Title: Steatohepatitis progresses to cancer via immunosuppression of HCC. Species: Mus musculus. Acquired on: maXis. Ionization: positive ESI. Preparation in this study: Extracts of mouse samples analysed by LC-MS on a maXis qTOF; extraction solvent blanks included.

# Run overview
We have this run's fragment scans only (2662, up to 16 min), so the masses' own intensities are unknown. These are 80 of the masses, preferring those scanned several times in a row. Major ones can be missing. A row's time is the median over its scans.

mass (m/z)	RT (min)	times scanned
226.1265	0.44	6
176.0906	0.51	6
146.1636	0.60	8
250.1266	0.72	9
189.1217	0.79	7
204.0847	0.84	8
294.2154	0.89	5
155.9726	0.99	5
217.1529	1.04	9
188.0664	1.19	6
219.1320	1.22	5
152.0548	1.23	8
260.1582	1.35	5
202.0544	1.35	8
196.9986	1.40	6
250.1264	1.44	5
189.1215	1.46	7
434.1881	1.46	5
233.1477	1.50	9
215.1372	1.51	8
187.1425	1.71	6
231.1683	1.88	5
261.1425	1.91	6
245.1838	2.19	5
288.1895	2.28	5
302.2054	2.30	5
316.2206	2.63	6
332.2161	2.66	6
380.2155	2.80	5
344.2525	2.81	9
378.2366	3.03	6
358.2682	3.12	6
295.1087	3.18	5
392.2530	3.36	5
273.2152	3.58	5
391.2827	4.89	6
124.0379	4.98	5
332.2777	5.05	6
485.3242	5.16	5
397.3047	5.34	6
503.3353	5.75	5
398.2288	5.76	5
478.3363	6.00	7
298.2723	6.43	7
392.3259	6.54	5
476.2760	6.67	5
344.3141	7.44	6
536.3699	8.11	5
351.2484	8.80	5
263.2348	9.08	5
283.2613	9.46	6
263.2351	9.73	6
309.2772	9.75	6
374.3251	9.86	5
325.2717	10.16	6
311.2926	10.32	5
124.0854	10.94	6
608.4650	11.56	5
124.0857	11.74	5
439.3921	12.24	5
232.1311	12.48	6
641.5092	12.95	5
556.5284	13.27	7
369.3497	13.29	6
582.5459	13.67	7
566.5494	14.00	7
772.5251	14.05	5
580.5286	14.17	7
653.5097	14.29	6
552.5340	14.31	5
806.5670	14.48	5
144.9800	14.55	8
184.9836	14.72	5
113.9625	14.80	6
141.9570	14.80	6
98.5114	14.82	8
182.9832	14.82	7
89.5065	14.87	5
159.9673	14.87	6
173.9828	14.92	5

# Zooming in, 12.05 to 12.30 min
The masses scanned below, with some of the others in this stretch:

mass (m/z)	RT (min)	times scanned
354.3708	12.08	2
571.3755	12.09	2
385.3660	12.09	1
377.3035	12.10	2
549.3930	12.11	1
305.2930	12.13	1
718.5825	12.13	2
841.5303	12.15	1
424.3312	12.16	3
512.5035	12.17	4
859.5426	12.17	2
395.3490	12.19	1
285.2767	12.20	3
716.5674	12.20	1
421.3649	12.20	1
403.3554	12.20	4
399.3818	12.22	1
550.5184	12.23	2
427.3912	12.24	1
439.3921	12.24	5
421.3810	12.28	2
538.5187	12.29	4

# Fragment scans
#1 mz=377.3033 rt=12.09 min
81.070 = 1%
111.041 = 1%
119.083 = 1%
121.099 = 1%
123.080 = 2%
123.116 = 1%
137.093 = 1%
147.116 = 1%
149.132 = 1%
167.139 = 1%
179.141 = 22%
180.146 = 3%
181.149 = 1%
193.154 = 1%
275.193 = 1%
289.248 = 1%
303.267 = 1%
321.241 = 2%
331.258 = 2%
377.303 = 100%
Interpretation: C24H41O3+; most likely C24H40O3 as [M+H]+. No structure assigned.
Candidates for C24H40O3 [M+H]+, with the chance of each:
- 14% CCCCCc1oc(C=CCCCCCCCCCCC(=O)O)c(C)c1C (in silico)
- 86% something else
Peaks:
- m/z 81.070 C6H9+
- m/z 119.083 C9H11+
- m/z 123.080 C8H11O+
- m/z 179.141 C12H19O+
- m/z 321.241 C20H33O3+ loss of C4H8
- m/z 331.258 C22H35O2+ loss of C2H6O
- m/z 377.303 precursor

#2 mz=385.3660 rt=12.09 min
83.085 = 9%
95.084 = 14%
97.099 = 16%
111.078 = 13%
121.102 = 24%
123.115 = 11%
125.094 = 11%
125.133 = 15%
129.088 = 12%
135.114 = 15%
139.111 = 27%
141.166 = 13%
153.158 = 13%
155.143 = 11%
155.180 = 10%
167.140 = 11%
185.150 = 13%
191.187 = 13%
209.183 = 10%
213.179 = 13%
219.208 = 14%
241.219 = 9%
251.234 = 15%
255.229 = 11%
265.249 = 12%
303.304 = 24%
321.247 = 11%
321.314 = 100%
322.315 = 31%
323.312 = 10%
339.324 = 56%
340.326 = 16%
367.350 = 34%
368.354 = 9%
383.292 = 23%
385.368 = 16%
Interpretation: Best ion formula, uncertain: C24H49O3+.
Candidates for C24H48O3 [M+H]+, with the chance of each:
- 6% 12-hydroxytetracosanoic acid, CCCCCCCCCCCCC(O)CCCCCCCCCCC(=O)O
- 5% 17-hydroxytetracosanoic acid, CCCCCCCC(O)CCCCCCCCCCCCCCCC(=O)O
- 4% 10-hydroxytetracosanoic acid, CCCCCCCCCCCCCCC(O)CCCCCCCCC(=O)O
- 85% something else
Peaks:
- m/z 83.085 C6H11+
- m/z 95.084 C7H11+
- m/z 97.099 C7H13+
- m/z 111.078 C7H11O+
- m/z 123.115 C9H15+
- m/z 125.094 C8H13O+
- m/z 125.133 C9H17+
- m/z 129.088 C7H13O2+
- m/z 135.114 C10H15+
- m/z 139.111 C9H15O+
- m/z 155.143 C10H19O+
- m/z 155.180 C11H23+
- m/z 167.140 C11H19O+
- m/z 185.150 C11H21O2+
- m/z 255.229 C16H31O2+
- m/z 303.304 C22H39+
- m/z 321.314 C22H41O+
- m/z 339.324 C22H43O2+ loss of C2H6O
- m/z 367.350 C24H47O2+ loss of H2O
- m/z 385.368 precursor

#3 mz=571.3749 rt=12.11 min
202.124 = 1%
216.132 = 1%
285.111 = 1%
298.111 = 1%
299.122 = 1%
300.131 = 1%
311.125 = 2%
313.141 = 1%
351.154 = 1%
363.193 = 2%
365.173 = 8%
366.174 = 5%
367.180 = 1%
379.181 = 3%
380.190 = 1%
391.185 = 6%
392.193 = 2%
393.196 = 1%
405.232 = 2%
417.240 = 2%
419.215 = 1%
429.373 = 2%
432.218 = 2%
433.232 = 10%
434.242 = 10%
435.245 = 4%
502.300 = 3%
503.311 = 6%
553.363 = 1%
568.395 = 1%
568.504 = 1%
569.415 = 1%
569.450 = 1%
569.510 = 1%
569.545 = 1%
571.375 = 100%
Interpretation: Best ion formula, uncertain: C38H51O4+. A better scan would help confirm this.
Peaks:
- m/z 285.111 C17H17O4+
- m/z 299.122 C18H19O4+
- m/z 311.125 C19H19O4+
- m/z 313.141 C19H21O4+
- m/z 351.154 C22H23O4+
- m/z 363.193 C24H27O3+
- m/z 365.173 C23H25O4+
- m/z 391.185 C25H27O4+
- m/z 417.240 C28H33O3+
- m/z 419.215 C27H31O4+
- m/z 433.232 C28H33O4+
- m/z 503.311 C33H43O4+ loss of C5H8
- m/z 553.363 C38H49O3+ loss of H2O
- m/z 571.375 precursor

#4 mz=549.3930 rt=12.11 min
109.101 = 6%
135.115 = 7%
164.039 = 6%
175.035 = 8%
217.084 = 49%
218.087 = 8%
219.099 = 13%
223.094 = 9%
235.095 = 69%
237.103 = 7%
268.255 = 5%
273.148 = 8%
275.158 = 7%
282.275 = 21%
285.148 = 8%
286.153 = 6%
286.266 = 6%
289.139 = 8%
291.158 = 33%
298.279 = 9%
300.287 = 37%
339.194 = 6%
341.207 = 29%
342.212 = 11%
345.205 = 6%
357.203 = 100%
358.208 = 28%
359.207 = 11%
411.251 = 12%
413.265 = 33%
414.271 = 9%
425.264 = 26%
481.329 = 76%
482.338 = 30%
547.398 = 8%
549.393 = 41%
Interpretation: Losses from the precursor: C5H8 to 481.329. Small ions: 109.101 C8H13+. Formula: undetermined. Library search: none.

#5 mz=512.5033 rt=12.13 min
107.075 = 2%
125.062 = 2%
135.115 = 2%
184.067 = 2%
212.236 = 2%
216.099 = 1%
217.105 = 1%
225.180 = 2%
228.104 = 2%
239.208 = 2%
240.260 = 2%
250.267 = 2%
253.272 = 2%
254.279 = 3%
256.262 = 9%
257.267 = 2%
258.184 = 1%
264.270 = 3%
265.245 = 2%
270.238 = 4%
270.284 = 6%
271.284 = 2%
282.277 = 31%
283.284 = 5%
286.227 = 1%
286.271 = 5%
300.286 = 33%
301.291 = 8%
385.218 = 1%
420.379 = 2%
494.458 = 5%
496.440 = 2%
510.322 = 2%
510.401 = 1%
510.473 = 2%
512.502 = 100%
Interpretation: Ion formula C32H66NO3+; adduct and structure open.
Peaks:
- m/z 135.115 C10H15+
- m/z 212.236 C14H30N+
- m/z 254.279 C17H36N+
- m/z 256.262 C16H34NO+
- m/z 270.238 C16H32NO2+
- m/z 282.277 C18H36NO+
- m/z 286.271 C17H36NO2+
- m/z 300.286 C18H38NO2+
- m/z 512.502 precursor

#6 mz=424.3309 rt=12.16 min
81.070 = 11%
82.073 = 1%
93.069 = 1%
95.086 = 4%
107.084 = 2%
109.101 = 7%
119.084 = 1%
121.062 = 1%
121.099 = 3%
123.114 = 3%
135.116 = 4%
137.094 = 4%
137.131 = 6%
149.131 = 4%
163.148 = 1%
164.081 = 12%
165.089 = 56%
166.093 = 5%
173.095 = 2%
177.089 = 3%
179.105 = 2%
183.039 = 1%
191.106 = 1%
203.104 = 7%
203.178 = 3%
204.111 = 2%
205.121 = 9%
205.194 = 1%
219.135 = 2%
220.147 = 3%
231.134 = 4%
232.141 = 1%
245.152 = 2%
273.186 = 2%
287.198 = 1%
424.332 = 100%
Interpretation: Precursor ion composition C29H44O2+; no structure assigned.
Peaks:
- m/z 81.070 C6H9+
- m/z 95.086 C7H11+
- m/z 109.101 C8H13+
- m/z 121.099 C9H13+
- m/z 123.114 C9H15+
- m/z 135.116 C10H15+
- m/z 137.094 C9H13O+
- m/z 137.131 C10H17+
- m/z 149.131 C11H17+
- m/z 165.089 C10H13O2+
- m/z 177.089 C11H13O2+
- m/z 203.104 C13H15O2+
- m/z 203.178 C15H23+
- m/z 205.121 C13H17O2+
- m/z 231.134 C15H19O2+
- m/z 424.332 precursor

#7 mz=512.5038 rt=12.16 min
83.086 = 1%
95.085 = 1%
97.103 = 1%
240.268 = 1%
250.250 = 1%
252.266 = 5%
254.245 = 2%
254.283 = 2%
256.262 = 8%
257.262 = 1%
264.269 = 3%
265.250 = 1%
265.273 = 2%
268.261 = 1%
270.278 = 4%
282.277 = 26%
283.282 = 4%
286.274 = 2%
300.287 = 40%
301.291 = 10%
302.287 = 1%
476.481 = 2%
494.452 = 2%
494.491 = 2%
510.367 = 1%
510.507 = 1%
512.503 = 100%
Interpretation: Ion formula C32H66NO3+; adduct and structure open.
Peaks:
- m/z 252.266 C17H34N+
- m/z 254.245 C16H32NO+
- m/z 254.283 C17H36N+
- m/z 256.262 C16H34NO+
- m/z 264.269 C18H34N+
- m/z 270.278 C17H36NO+
- m/z 282.277 C18H36NO+
- m/z 286.274 C17H36NO2+
- m/z 300.287 C18H38NO2+
- m/z 476.481 C32H62NO+ loss of 2 H2O
- m/z 494.491 C32H64NO2+ loss of H2O
- m/z 512.503 precursor

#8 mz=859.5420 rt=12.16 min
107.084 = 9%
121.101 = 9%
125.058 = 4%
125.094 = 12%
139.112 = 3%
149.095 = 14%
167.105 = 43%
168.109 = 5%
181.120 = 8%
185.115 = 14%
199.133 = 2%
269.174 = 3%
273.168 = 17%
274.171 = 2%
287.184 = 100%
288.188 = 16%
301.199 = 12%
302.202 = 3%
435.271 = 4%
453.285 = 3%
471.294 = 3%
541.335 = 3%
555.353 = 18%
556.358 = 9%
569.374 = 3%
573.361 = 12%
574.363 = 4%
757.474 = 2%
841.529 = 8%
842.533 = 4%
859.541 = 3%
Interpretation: Best ion formula, uncertain: C45H79O15+.
Peaks:
- m/z 107.084 C8H11+
- m/z 121.101 C9H13+
- m/z 125.094 C8H13O+
- m/z 149.095 C10H13O+
- m/z 167.105 C10H15O2+
- m/z 181.120 C11H17O2+
- m/z 185.115 C10H17O3+
- m/z 273.168 C14H25O5+
- m/z 287.184 C15H27O5+
- m/z 301.199 C16H29O5+
- m/z 555.353 C30H51O9+
- m/z 573.361 C30H53O10+
- m/z 841.529 C45H77O14+ loss of H2O
- m/z 859.541 precursor

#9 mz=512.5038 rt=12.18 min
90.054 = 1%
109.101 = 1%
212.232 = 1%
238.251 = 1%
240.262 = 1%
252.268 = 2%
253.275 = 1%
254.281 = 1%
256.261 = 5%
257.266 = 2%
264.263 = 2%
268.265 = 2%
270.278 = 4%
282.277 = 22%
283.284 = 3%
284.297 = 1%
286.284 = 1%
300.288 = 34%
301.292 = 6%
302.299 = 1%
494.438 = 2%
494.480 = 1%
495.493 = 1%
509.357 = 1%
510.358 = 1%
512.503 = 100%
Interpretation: Ion formula C32H66NO3+; adduct and structure open.
Peaks:
- m/z 238.251 C16H32N+
- m/z 252.268 C17H34N+
- m/z 256.261 C16H34NO+
- m/z 270.278 C17H36NO+
- m/z 282.277 C18H36NO+
- m/z 300.288 C18H38NO2+
- m/z 512.503 precursor

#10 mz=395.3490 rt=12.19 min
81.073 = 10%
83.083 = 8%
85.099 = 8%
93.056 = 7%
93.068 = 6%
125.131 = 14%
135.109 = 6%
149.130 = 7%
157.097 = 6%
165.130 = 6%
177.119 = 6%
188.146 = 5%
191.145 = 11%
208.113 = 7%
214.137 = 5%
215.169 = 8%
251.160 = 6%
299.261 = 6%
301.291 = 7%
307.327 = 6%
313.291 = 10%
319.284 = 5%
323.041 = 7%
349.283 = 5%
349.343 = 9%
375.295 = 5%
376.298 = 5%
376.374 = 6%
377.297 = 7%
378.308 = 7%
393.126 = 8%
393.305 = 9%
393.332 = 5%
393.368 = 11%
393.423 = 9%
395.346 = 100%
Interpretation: Losses from the precursor: CH2O2 to 349.343. Small ions: 125.131 C9H17+, 85.099 C6H13+. Formula: undetermined. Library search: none.

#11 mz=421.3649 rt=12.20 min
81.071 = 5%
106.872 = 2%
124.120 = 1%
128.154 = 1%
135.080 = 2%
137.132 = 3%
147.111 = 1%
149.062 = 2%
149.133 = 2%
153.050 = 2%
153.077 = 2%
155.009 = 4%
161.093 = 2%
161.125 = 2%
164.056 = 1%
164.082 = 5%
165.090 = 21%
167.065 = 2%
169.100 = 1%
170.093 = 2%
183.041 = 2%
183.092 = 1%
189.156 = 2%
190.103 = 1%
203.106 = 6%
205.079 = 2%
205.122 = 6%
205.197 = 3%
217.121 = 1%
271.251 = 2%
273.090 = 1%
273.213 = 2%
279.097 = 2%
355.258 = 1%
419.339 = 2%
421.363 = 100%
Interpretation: Formula candidates: C27H49O3+, score 0.67. Assuming C27H49O3+: assigned product ions: 205.122 C13H17O2+, 169.100 C13H13+, 165.090 C10H13O2+, 161.093 C11H13O+, 149.133 C11H17+, 137.132 C10H17+, 135.080 C9H11O+, 81.071 C6H9+. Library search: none.

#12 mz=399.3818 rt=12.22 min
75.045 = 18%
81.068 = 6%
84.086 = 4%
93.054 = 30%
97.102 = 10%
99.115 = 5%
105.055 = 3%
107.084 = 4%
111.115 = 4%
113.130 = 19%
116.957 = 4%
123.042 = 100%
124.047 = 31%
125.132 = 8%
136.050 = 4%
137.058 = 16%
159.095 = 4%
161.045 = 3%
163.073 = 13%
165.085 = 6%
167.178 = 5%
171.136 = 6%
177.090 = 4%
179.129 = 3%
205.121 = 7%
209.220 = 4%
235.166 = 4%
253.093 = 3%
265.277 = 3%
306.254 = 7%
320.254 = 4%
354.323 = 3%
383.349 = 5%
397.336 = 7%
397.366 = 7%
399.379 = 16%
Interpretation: Small ions: 125.132 C9H17+, 113.130 C8H17+, 97.102 C7H13+, 75.045 C3H7O2+. Formula: undetermined. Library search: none.

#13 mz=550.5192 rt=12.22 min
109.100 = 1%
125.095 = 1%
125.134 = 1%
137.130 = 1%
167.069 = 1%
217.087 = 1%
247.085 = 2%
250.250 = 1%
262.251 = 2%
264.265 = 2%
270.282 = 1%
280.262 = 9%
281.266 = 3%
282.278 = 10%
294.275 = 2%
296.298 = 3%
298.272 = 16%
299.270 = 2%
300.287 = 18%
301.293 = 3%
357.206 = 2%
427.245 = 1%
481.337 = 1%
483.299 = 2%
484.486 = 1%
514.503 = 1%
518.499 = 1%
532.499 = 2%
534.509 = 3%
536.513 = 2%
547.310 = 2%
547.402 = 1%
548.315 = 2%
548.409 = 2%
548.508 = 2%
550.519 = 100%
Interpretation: Ion formula C35H68NO3+; adduct and structure open.
Peaks:
- m/z 109.100 C8H13+
- m/z 125.095 C8H13O+
- m/z 137.130 C10H17+
- m/z 167.069 C9H11O3+
- m/z 250.250 C17H32N+
- m/z 262.251 C18H32N+
- m/z 264.265 C18H34N+
- m/z 280.262 C18H34NO+
- m/z 282.278 C18H36NO+
- m/z 294.275 C19H36NO+
- m/z 298.272 C18H36NO2+
- m/z 299.270 C22H35+
- m/z 300.287 C18H38NO2+
- m/z 484.486 C34H62N+
- m/z 532.499 C35H66NO2+ loss of H2O
- m/z 550.519 precursor

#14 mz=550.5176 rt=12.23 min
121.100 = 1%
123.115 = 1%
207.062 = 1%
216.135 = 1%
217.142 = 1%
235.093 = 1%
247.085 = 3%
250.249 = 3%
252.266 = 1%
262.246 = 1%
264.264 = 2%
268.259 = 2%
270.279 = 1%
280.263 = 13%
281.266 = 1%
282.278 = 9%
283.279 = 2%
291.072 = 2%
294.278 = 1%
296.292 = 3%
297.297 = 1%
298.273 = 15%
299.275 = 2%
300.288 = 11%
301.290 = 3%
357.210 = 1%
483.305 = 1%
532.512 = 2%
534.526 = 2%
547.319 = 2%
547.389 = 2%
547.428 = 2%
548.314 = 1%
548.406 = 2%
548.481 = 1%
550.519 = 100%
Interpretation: Ion formula C35H68NO3+; adduct and structure open.
Peaks:
- m/z 121.100 C9H13+
- m/z 123.115 C9H15+
- m/z 250.249 C17H32N+
- m/z 252.266 C17H34N+
- m/z 264.264 C18H34N+
- m/z 268.259 C17H34NO+
- m/z 270.279 C17H36NO+
- m/z 280.263 C18H34NO+
- m/z 282.278 C18H36NO+
- m/z 294.278 C19H36NO+
- m/z 296.292 C19H38NO+
- m/z 298.273 C18H36NO2+
- m/z 300.288 C18H38NO2+
- m/z 550.519 precursor

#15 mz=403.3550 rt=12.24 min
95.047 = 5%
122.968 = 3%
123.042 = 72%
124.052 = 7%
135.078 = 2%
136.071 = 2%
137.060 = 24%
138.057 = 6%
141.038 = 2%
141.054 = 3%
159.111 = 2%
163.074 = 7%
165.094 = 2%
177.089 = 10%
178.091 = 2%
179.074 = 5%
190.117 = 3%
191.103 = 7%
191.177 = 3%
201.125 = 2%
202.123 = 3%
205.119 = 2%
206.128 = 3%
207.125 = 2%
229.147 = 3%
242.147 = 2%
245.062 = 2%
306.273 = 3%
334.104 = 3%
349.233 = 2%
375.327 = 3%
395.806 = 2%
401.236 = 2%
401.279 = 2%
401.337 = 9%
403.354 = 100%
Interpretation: Best ion formula, uncertain: C27H47O2+.
Peaks:
- m/z 95.047 C6H7O+
- m/z 123.042 C7H7O2+
- m/z 137.060 C8H9O2+
- m/z 163.074 C10H11O2+
- m/z 177.089 C11H13O2+
- m/z 191.103 C12H15O2+
- m/z 403.354 precursor

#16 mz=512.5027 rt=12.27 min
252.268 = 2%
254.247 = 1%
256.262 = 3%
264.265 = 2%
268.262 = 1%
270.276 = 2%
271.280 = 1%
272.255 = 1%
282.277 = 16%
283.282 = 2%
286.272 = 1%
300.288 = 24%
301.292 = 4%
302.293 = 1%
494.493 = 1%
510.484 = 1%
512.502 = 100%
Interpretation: Ion formula C32H66NO3+; adduct and structure open.
Peaks:
- m/z 252.268 C17H34N+
- m/z 256.262 C16H34NO+
- m/z 264.265 C18H34N+
- m/z 270.276 C17H36NO+
- m/z 272.255 C16H34NO2+
- m/z 282.277 C18H36NO+
- m/z 300.288 C18H38NO2+
- m/z 494.493 C32H64NO2+ loss of H2O
- m/z 512.502 precursor

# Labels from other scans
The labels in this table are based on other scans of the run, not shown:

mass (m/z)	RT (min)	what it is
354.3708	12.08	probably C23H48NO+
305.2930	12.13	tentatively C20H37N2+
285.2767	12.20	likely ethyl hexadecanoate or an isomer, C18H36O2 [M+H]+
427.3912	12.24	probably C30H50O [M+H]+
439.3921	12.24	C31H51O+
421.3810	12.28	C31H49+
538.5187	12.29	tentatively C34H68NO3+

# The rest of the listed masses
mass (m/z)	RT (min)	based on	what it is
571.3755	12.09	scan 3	tentatively C38H51O4+
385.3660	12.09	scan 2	tentatively C24H49O3+
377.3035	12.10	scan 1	probably C24H40O3 [M+H]+
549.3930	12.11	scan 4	unknown
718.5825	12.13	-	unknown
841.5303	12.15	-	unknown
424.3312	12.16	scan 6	C29H44O2+
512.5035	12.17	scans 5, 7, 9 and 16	C32H66NO3+
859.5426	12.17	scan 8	tentatively C45H79O15+
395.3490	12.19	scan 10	unknown
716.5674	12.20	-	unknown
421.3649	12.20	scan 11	unknown
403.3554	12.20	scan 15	tentatively C27H47O2+
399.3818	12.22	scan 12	unknown
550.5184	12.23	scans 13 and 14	C35H68NO3+